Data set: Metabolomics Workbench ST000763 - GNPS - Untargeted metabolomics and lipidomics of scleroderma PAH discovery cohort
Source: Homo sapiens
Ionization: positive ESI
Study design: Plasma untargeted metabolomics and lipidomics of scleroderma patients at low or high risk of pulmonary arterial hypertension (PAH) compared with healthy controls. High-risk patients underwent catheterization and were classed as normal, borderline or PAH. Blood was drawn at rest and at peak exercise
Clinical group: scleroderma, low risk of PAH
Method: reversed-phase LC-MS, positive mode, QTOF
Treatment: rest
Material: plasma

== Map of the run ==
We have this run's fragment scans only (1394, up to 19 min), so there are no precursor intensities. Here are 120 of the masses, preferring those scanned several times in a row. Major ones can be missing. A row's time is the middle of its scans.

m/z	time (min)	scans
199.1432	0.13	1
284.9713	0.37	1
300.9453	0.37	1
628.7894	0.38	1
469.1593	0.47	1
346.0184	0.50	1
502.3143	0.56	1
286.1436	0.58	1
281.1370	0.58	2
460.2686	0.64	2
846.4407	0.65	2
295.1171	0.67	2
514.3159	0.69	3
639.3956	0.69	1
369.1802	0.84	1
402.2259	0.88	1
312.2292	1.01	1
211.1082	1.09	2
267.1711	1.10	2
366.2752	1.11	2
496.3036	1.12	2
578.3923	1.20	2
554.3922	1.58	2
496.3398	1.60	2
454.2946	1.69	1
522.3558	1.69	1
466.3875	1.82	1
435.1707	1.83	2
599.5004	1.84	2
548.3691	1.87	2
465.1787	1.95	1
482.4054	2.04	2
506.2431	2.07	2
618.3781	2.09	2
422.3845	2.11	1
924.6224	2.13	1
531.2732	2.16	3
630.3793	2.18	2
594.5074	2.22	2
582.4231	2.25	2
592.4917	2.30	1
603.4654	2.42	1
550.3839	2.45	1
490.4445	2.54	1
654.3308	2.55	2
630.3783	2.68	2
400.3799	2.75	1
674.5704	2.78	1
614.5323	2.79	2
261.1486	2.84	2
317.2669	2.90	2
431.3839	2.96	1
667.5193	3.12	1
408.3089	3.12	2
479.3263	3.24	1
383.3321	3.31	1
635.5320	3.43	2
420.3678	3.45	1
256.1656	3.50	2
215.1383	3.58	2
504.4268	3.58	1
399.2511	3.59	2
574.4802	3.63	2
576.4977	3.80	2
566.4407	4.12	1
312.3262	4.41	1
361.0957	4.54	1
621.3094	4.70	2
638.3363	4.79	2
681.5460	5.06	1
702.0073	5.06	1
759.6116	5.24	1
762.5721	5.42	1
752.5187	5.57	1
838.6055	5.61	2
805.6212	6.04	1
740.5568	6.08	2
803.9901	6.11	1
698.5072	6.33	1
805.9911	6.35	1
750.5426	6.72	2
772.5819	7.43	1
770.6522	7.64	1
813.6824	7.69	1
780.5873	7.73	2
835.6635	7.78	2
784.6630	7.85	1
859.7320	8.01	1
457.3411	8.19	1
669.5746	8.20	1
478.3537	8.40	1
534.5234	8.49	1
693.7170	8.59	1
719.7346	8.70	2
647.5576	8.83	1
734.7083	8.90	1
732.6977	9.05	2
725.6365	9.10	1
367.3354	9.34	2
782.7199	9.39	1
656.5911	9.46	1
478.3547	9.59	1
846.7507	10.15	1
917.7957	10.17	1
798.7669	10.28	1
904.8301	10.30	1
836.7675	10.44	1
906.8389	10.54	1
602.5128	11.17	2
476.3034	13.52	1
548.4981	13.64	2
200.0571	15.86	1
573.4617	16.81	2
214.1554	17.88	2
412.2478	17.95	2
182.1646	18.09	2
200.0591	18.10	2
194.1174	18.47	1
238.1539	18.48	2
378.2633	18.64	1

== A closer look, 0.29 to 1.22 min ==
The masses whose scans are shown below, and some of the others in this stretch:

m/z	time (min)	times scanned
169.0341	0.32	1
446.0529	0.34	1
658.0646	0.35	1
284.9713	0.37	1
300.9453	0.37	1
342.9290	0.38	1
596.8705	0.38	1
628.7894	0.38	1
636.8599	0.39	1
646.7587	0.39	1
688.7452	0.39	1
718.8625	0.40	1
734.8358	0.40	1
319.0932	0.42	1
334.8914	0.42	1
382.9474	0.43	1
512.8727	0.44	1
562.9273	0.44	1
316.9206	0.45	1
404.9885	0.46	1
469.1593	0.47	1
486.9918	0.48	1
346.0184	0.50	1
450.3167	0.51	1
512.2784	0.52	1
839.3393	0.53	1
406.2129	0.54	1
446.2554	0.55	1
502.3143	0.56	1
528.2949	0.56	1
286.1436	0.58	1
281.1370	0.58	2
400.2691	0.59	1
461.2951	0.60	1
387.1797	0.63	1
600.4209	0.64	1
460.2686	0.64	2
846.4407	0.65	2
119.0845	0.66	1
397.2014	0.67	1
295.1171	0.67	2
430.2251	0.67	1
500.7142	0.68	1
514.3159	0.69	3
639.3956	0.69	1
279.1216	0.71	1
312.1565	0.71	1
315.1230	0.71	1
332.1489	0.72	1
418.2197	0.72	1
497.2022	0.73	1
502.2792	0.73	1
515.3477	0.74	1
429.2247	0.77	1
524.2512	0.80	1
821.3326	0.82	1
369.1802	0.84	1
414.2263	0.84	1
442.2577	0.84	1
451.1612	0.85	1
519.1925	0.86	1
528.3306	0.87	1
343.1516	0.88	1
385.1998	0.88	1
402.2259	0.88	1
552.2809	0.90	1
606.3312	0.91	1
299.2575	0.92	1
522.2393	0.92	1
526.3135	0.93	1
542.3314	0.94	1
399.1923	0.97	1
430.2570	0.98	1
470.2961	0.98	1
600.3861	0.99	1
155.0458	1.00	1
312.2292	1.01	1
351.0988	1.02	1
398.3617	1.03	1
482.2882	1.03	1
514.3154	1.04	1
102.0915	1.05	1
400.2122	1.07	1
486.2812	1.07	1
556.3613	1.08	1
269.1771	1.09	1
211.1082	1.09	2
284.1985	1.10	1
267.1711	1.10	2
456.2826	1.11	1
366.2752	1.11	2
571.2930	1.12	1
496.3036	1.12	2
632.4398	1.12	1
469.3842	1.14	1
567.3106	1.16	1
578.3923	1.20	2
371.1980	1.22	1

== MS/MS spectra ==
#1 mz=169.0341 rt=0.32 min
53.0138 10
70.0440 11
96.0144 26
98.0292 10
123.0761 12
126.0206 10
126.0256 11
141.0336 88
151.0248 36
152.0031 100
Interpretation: Mass differences fit H2O to 151.0248. Fragments with one fitting formula: 53.0138 C2HN2+.

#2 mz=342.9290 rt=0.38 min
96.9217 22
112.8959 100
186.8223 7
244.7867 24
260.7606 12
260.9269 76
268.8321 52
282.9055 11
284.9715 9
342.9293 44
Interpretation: Likely inorganic or metal-containing ion. Confidence 0.80.

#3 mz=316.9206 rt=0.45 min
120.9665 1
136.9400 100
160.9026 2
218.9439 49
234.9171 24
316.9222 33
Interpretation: Probably not a sample metabolite as such: salt cluster ion, C4H9O8PNaK2+. Confidence 0.97.

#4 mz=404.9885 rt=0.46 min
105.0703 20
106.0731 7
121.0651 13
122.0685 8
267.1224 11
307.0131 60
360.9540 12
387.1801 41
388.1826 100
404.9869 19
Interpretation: Mass differences fit H3PO4 to 307.0131. Fragments with one fitting formula: 105.0703 C8H9+.

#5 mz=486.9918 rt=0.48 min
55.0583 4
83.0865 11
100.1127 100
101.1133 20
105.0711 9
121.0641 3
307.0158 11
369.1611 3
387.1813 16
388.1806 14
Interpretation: Fragments with one fitting formula: 100.1127 C6H14N+, 83.0865 C6H11+.

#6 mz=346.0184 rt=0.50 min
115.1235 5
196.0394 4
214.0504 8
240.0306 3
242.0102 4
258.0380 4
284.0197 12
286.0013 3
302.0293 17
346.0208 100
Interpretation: Likely metal adduct ion. Confidence 0.65.

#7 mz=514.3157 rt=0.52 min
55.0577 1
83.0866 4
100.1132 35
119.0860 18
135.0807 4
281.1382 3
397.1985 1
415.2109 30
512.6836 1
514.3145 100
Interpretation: Tentative formulas, best first: C30H44NO6+ 0.68. If C30H44NO6+: peaks explained: 415.2109 C24H31O6+, 281.1382 C15H21O5+, 135.0807 C9H11O+, 119.0860 C9H11+, 100.1132 C6H14N+, 83.0866 C6H11+.

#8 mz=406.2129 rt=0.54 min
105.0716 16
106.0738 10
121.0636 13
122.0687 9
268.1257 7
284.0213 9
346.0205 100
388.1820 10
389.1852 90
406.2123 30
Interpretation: Best ion formula, uncertain: C22H30NO6+. What was isolated is the M+2 isotope of that ion.

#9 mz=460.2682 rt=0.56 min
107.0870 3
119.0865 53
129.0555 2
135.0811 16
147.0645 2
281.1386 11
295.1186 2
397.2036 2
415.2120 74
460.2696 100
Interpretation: Best ion formula, uncertain: C26H38NO6+. Confidence 0.59.
Annotated peaks: 119.0865 C9H11+; 135.0811 C9H11O+; 281.1386 C15H21O5+ loss of C11H17NO; 415.2120 C24H31O6+ loss of C2H7N; 460.2696 precursor

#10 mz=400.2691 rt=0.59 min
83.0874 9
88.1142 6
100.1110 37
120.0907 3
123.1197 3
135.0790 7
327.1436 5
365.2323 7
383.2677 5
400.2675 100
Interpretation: Mass differences fit H2O + NH3 to 365.2323.

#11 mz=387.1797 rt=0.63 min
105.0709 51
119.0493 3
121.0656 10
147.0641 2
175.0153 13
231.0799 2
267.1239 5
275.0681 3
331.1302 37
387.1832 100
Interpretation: [M+H]+ of C22H26O6; best candidate, uncertain: Cc1ccc(C2OC3COC(c4ccc(C)cc4)OC3C(C(O)CO)O2)cc1. Confidence 0.51.
Annotated peaks: 105.0709 C8H9+; 119.0493 C8H7O+; 121.0656 C8H9O+; 267.1239 C14H19O5+ loss of C8H8O; 387.1832 precursor
Candidates for C22H26O6 [M+H]+, with the chance of each: Cc1ccc(C2OC3COC(c4ccc(C)cc4)OC3C(C(O)CO)O2)cc1, p=0.51; Cc1ccc(C2OCC(C(O)C(O)C3COC(c4ccc(C)cc4)O3)O2)cc1, p=0.05; none of these, p=0.44

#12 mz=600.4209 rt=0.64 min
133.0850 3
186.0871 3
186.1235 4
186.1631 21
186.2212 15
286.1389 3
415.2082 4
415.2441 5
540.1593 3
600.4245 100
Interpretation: No annotation.

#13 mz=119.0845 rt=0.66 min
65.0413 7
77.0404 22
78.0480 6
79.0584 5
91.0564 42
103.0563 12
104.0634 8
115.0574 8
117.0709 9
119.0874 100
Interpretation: Fragments with one fitting formula: 117.0709 C9H9+.

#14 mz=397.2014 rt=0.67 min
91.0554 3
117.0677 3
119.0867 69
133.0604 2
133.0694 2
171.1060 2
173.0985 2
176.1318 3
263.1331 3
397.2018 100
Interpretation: The ion is C24H29O5+. This scan alone may not settle the call. Confidence 0.96.
Annotated peaks: 119.0867 C9H11+; 397.2018 precursor

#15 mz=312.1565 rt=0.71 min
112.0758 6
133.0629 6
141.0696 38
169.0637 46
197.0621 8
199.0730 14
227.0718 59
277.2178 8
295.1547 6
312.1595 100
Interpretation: Best ion formula, uncertain: C19H22NO3+. This scan alone may not settle the call. Confidence 0.60.
Annotated peaks: 112.0758 C6H10NO+; 141.0696 C11H9+ loss of C8H13NO3; 227.0718 C14H11O3+ loss of C5H11N; 312.1595 precursor
Candidates for C19H21NO3 [M+H]+, with the chance of each: Piperettine, O=C(C=CC=CC=Cc1ccc2c(c1)OCO2)N1CCCCC1, p=0.37; none of these, p=0.63

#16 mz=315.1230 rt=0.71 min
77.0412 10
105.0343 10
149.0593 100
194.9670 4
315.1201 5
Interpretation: [M+H]+ of C18H18O5, probably Diethylene glycol dibenzoate, O=C(OCCOCCOC(=O)c1ccccc1)c1ccccc1. Confidence 0.89. Likely class: Benzene and substituted derivatives.
Annotated peaks: 105.0343 C7H5O+ benzoyl; 149.0593 C9H9O2+ loss of C9H10O3; 315.1201 precursor
Candidates for C18H18O5 [M+H]+, with the chance of each: Diethylene glycol dibenzoate, O=C(OCCOCCOC(=O)c1ccccc1)c1ccccc1, p=0.89; none of these, p=0.11

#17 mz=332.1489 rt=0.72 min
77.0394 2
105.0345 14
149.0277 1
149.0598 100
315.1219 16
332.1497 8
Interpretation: Comes out with scan 16, and the two masses fit one molecule, C18H18O5, as [M+H]+ there and [M+NH4]+ here. [M+NH4]+ of C18H18O5, probably Diethylene glycol dibenzoate, O=C(OCCOCCOC(=O)c1ccccc1)c1ccccc1. Confidence 0.87. Likely class: Benzene and substituted derivatives.
Annotated peaks: 105.0345 C7H5O+ benzoyl; 149.0598 C9H9O2+ loss of C9H13NO3; 315.1219 C18H19O5+ loss of NH3; 332.1497 precursor
Candidates for C18H18O5 [M+NH4]+, with the chance of each: Diethylene glycol dibenzoate, O=C(OCCOCCOC(=O)c1ccccc1)c1ccccc1, p=0.87; none of these, p=0.13

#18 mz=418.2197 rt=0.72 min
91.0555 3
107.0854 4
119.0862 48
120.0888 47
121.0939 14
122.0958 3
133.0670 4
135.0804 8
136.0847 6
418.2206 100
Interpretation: Fragments with one fitting formula: 119.0862 C9H11+, 107.0854 C8H11+.

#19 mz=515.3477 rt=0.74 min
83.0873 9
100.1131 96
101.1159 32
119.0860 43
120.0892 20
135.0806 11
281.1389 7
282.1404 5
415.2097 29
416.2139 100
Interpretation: Fragments with one fitting formula: 119.0860 C9H11+, 100.1131 C6H14N+.

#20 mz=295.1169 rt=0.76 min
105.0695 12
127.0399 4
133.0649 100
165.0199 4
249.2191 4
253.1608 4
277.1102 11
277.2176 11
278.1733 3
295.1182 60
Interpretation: Best ion formula, uncertain: C15H19O6+. This scan alone may not settle the call. Confidence 0.78.
Annotated peaks: 105.0695 C8H9+ loss of C7H10O6; 133.0649 C9H9O+ loss of C6H10O5; 295.1182 precursor

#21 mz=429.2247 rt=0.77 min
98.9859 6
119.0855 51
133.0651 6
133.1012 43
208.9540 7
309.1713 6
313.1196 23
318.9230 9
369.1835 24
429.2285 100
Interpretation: Fragments with one fitting formula: 133.1012 C10H13+, 119.0855 C9H11+.

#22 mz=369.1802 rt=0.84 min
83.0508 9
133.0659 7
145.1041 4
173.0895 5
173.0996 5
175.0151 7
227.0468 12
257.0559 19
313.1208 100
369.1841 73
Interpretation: Best ion formula, uncertain: C21H25N2O4+. This scan alone may not settle the call.

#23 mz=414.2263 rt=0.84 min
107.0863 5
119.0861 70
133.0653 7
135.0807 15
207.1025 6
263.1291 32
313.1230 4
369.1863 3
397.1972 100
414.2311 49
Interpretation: Likely formula C24H28O5 ([M+NH4]+, ion C24H32NO5+). Confidence 0.88.
Annotated peaks: 107.0863 C8H11+; 119.0861 C9H11+; 133.0653 C9H9O+; 135.0807 C9H11O+; 207.1025 C12H15O3+; 263.1291 C15H19O4+ loss of C9H13NO; 414.2311 precursor

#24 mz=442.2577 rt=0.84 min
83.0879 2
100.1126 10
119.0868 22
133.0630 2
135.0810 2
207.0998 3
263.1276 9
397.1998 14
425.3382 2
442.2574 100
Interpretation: Mass differences fit C2H7N to 397.1998. Fragments with one fitting formula: 135.0810 C9H11O+, 100.1126 C6H14N+.

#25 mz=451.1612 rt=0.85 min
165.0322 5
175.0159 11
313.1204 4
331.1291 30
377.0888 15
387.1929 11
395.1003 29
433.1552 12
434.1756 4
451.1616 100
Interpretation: Mass differences fit C4H8 to 395.1003. Tentative formulas, best first: C21H28N2O7P+ 0.18.

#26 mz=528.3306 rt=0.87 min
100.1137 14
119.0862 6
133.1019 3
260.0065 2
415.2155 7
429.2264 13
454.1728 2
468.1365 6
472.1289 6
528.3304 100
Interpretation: Fragments with one fitting formula: 133.1019 C10H13+, 119.0862 C9H11+.

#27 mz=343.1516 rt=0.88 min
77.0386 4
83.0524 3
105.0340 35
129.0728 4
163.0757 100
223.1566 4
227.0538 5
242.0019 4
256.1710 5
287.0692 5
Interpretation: Best ion formula, uncertain: C20H23O5+. Another ion of the same compound would help confirm this. Confidence 0.68.
Annotated peaks: 77.0386 C6H5+; 105.0340 C7H5O+; 163.0757 C10H11O2+ loss of C10H12O3

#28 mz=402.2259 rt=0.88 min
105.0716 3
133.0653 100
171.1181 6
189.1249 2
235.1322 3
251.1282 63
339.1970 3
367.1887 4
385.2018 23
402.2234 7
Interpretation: Best ion formula, uncertain: C23H32NO5+. Confidence 0.67.
Annotated peaks: 133.0653 C9H9O+; 171.1181 C13H15+; 251.1282 C14H19O4+ loss of C9H13NO; 385.2018 C23H29O5+ loss of NH3; 402.2234 precursor

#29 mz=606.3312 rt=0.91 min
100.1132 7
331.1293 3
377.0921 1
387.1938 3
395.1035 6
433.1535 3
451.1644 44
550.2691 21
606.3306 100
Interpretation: Mass differences fit C4H8 to 550.2691. Fragments with one fitting formula: 100.1132 C6H14N+.

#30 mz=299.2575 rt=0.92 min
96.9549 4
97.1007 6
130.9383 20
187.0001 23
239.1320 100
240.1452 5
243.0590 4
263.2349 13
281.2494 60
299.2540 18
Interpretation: The ion is C18H35O3+. This scan alone may not settle the call.

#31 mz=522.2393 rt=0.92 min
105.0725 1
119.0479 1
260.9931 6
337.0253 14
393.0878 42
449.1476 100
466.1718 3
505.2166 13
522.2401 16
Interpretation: Mass differences fit NH3 to 505.2166. Tentative formulas, best first: C32H32N3O4+ 0.10.

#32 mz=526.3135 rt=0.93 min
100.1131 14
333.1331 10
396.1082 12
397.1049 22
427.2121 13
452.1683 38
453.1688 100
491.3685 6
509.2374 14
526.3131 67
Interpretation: Fragments with one fitting formula: 100.1131 C6H14N+.

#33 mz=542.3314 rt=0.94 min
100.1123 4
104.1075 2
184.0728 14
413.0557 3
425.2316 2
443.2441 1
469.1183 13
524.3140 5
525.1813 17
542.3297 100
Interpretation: Fragments with one fitting formula: 104.1075 C5H14NO+, 100.1123 C6H14N+.

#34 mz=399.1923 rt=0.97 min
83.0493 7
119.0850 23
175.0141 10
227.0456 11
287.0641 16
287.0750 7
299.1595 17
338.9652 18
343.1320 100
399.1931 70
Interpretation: Mass differences fit C4H8 to 343.1320. Fragments with one fitting formula: 119.0850 C9H11+.

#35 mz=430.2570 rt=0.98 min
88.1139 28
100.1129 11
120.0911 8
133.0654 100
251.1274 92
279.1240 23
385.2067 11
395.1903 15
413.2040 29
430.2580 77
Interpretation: Fragments with one fitting formula: 100.1129 C6H14N+. Tentative formulas, best first: C25H36NO5+ 0.44.

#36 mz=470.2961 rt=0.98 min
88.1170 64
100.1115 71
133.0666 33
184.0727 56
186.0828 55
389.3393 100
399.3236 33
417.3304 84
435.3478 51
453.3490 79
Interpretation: Fragments with one fitting formula: 100.1115 C6H14N+.

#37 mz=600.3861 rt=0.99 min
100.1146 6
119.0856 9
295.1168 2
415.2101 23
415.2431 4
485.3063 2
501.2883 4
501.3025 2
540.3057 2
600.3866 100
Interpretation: Fragments with one fitting formula: 119.0856 C9H11+. Tentative formulas, best first: C35H54NO7+ 0.13.

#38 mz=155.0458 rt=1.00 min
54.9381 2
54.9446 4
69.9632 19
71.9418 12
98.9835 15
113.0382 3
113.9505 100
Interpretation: Likely inorganic or metal-containing ion. Confidence 0.80.

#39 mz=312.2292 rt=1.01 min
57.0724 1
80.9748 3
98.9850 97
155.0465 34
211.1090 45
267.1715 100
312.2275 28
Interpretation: Likely formula C14H31O4P ([M+NH4]+, ion C14H35NO4P+). Confidence 0.71. Likely class: Organic phosphoric acids and derivatives.
Annotated peaks: 98.9850 H4O4P+; 155.0465 C4H12O4P+ loss of C10H23N; 211.1090 C8H20O4P+ loss of C6H15N; 267.1715 C12H28O4P+ loss of C2H7N; 312.2275 precursor
Candidates for C14H31O4P [M+NH4]+, with the chance of each: dibutyl hexyl phosphate, CCCCCCOP(=O)(OCCCC)OCCCC, p=0.11; butyl ethyl octyl phosphate, CCCCCCCCOP(=O)(OCC)OCCCC, p=0.04; none of these, p=0.85

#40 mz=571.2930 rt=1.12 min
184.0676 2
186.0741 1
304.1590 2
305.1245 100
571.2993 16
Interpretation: Best ion formula, uncertain: C24H54KO8P2+. Another ion of the same compound would help confirm this.

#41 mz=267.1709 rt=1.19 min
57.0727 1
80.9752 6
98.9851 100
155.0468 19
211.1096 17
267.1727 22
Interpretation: C12H27O4P, seen as [M+H]+; assigned to Tributyl phosphate, CCCCOP(=O)(OCCCC)OCCCC. Confidence 0.92. Likely class: Organic phosphoric acids and derivatives.
Annotated peaks: 98.9851 H4O4P+ loss of C12H24; 155.0468 C4H12O4P+ loss of C8H16; 211.1096 C8H20O4P+ loss of C4H8; 267.1727 precursor
Candidates for C12H27O4P [M+H]+, with the chance of each: Tributyl phosphate, CCCCOP(=O)(OCCCC)OCCCC, p=0.92; none of these, p=0.08

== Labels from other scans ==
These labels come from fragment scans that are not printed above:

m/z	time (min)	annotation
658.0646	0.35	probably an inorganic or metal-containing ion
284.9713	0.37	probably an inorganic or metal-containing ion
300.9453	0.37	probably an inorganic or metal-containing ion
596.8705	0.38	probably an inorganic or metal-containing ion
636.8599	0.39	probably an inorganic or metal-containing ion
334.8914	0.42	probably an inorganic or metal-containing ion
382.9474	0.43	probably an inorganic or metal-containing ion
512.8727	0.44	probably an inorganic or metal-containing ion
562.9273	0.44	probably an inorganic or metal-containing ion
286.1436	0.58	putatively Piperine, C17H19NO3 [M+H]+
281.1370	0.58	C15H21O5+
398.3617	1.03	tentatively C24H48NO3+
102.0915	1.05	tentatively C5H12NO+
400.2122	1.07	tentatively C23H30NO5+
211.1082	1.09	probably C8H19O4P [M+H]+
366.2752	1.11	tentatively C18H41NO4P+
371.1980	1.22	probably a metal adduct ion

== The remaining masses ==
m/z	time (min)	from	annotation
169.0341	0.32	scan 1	not assigned
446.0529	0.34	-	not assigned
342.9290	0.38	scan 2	probably an inorganic or metal-containing ion
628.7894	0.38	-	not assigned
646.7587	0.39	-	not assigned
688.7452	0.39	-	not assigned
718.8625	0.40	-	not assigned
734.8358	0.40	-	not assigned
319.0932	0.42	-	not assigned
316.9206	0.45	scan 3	probably a salt cluster ion
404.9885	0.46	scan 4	not assigned
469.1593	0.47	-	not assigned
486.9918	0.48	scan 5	not assigned
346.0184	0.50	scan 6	probably a metal adduct ion
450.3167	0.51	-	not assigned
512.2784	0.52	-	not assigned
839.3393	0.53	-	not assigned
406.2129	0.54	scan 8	perhaps an isotope peak of C22H30NO6+
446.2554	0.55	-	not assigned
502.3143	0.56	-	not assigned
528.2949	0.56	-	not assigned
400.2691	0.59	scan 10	not assigned
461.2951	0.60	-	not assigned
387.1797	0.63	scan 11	tentatively Cc1ccc(C2OC3COC(c4ccc(C)cc4)OC3C(C(O)CO)O2)cc1, C22H26O6 [M+H]+
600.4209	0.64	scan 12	not assigned
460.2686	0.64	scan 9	tentatively C26H38NO6+
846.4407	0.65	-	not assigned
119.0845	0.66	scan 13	not assigned
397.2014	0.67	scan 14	probably C24H29O5+
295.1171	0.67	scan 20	tentatively C15H19O6+
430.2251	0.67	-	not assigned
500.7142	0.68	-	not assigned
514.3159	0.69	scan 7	not assigned
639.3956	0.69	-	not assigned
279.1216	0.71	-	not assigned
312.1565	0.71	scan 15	tentatively C19H22NO3+
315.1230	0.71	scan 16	likely Diethylene glycol dibenzoate, C18H18O5 [M+H]+, usually a lab contaminant
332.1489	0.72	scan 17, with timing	probably [M+NH4]+ of the molecule that gives 315.1230 (likely Diethylene glycol dibenzoate), usually a lab contaminant
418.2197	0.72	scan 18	not assigned
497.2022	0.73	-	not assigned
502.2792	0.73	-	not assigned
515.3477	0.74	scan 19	not assigned
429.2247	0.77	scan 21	not assigned
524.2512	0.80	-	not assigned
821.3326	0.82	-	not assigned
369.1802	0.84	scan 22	tentatively C21H25N2O4+
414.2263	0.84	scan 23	probably C24H28O5 [M+NH4]+
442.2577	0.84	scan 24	not assigned
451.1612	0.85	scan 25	not assigned
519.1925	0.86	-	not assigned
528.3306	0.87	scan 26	not assigned
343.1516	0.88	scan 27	tentatively C20H23O5+
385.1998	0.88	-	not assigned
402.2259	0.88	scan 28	tentatively C23H32NO5+
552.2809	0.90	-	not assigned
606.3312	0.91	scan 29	not assigned
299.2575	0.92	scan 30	probably C18H35O3+
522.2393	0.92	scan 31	not assigned
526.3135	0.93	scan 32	not assigned
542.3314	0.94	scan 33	not assigned
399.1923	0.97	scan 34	not assigned
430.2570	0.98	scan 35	not assigned
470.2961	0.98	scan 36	not assigned
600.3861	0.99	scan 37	not assigned
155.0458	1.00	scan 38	probably an inorganic or metal-containing ion
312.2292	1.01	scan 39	probably C14H31O4P [M+NH4]+
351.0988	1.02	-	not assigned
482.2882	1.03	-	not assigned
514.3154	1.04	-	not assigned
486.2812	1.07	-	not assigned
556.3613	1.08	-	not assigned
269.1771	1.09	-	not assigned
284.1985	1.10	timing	probably [M+NH4]+ of the molecule that gives 267.1711 (Tributyl phosphate), usually a lab contaminant
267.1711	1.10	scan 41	Tributyl phosphate, C12H27O4P [M+H]+, usually a lab contaminant
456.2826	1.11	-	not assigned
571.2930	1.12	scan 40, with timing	probably [2M+K]+ of the molecule that gives 267.1711 (Tributyl phosphate), usually a lab contaminant
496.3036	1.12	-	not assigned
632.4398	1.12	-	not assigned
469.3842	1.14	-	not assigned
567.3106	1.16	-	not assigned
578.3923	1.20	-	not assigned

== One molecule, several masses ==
- At 0.71 min, 2 masses probably come from one molecule, likely Diethylene glycol dibenzoate (C18H18O5), usually a lab contaminant: 315.1230 [M+H]+ and 332.1489 [M+NH4]+.
- At 1.10 min, 3 masses probably come from one molecule, Tributyl phosphate (C12H27O4P), usually a lab contaminant: 267.1711 [M+H]+, 284.1985 [M+NH4]+ and 571.2930 [2M+K]+.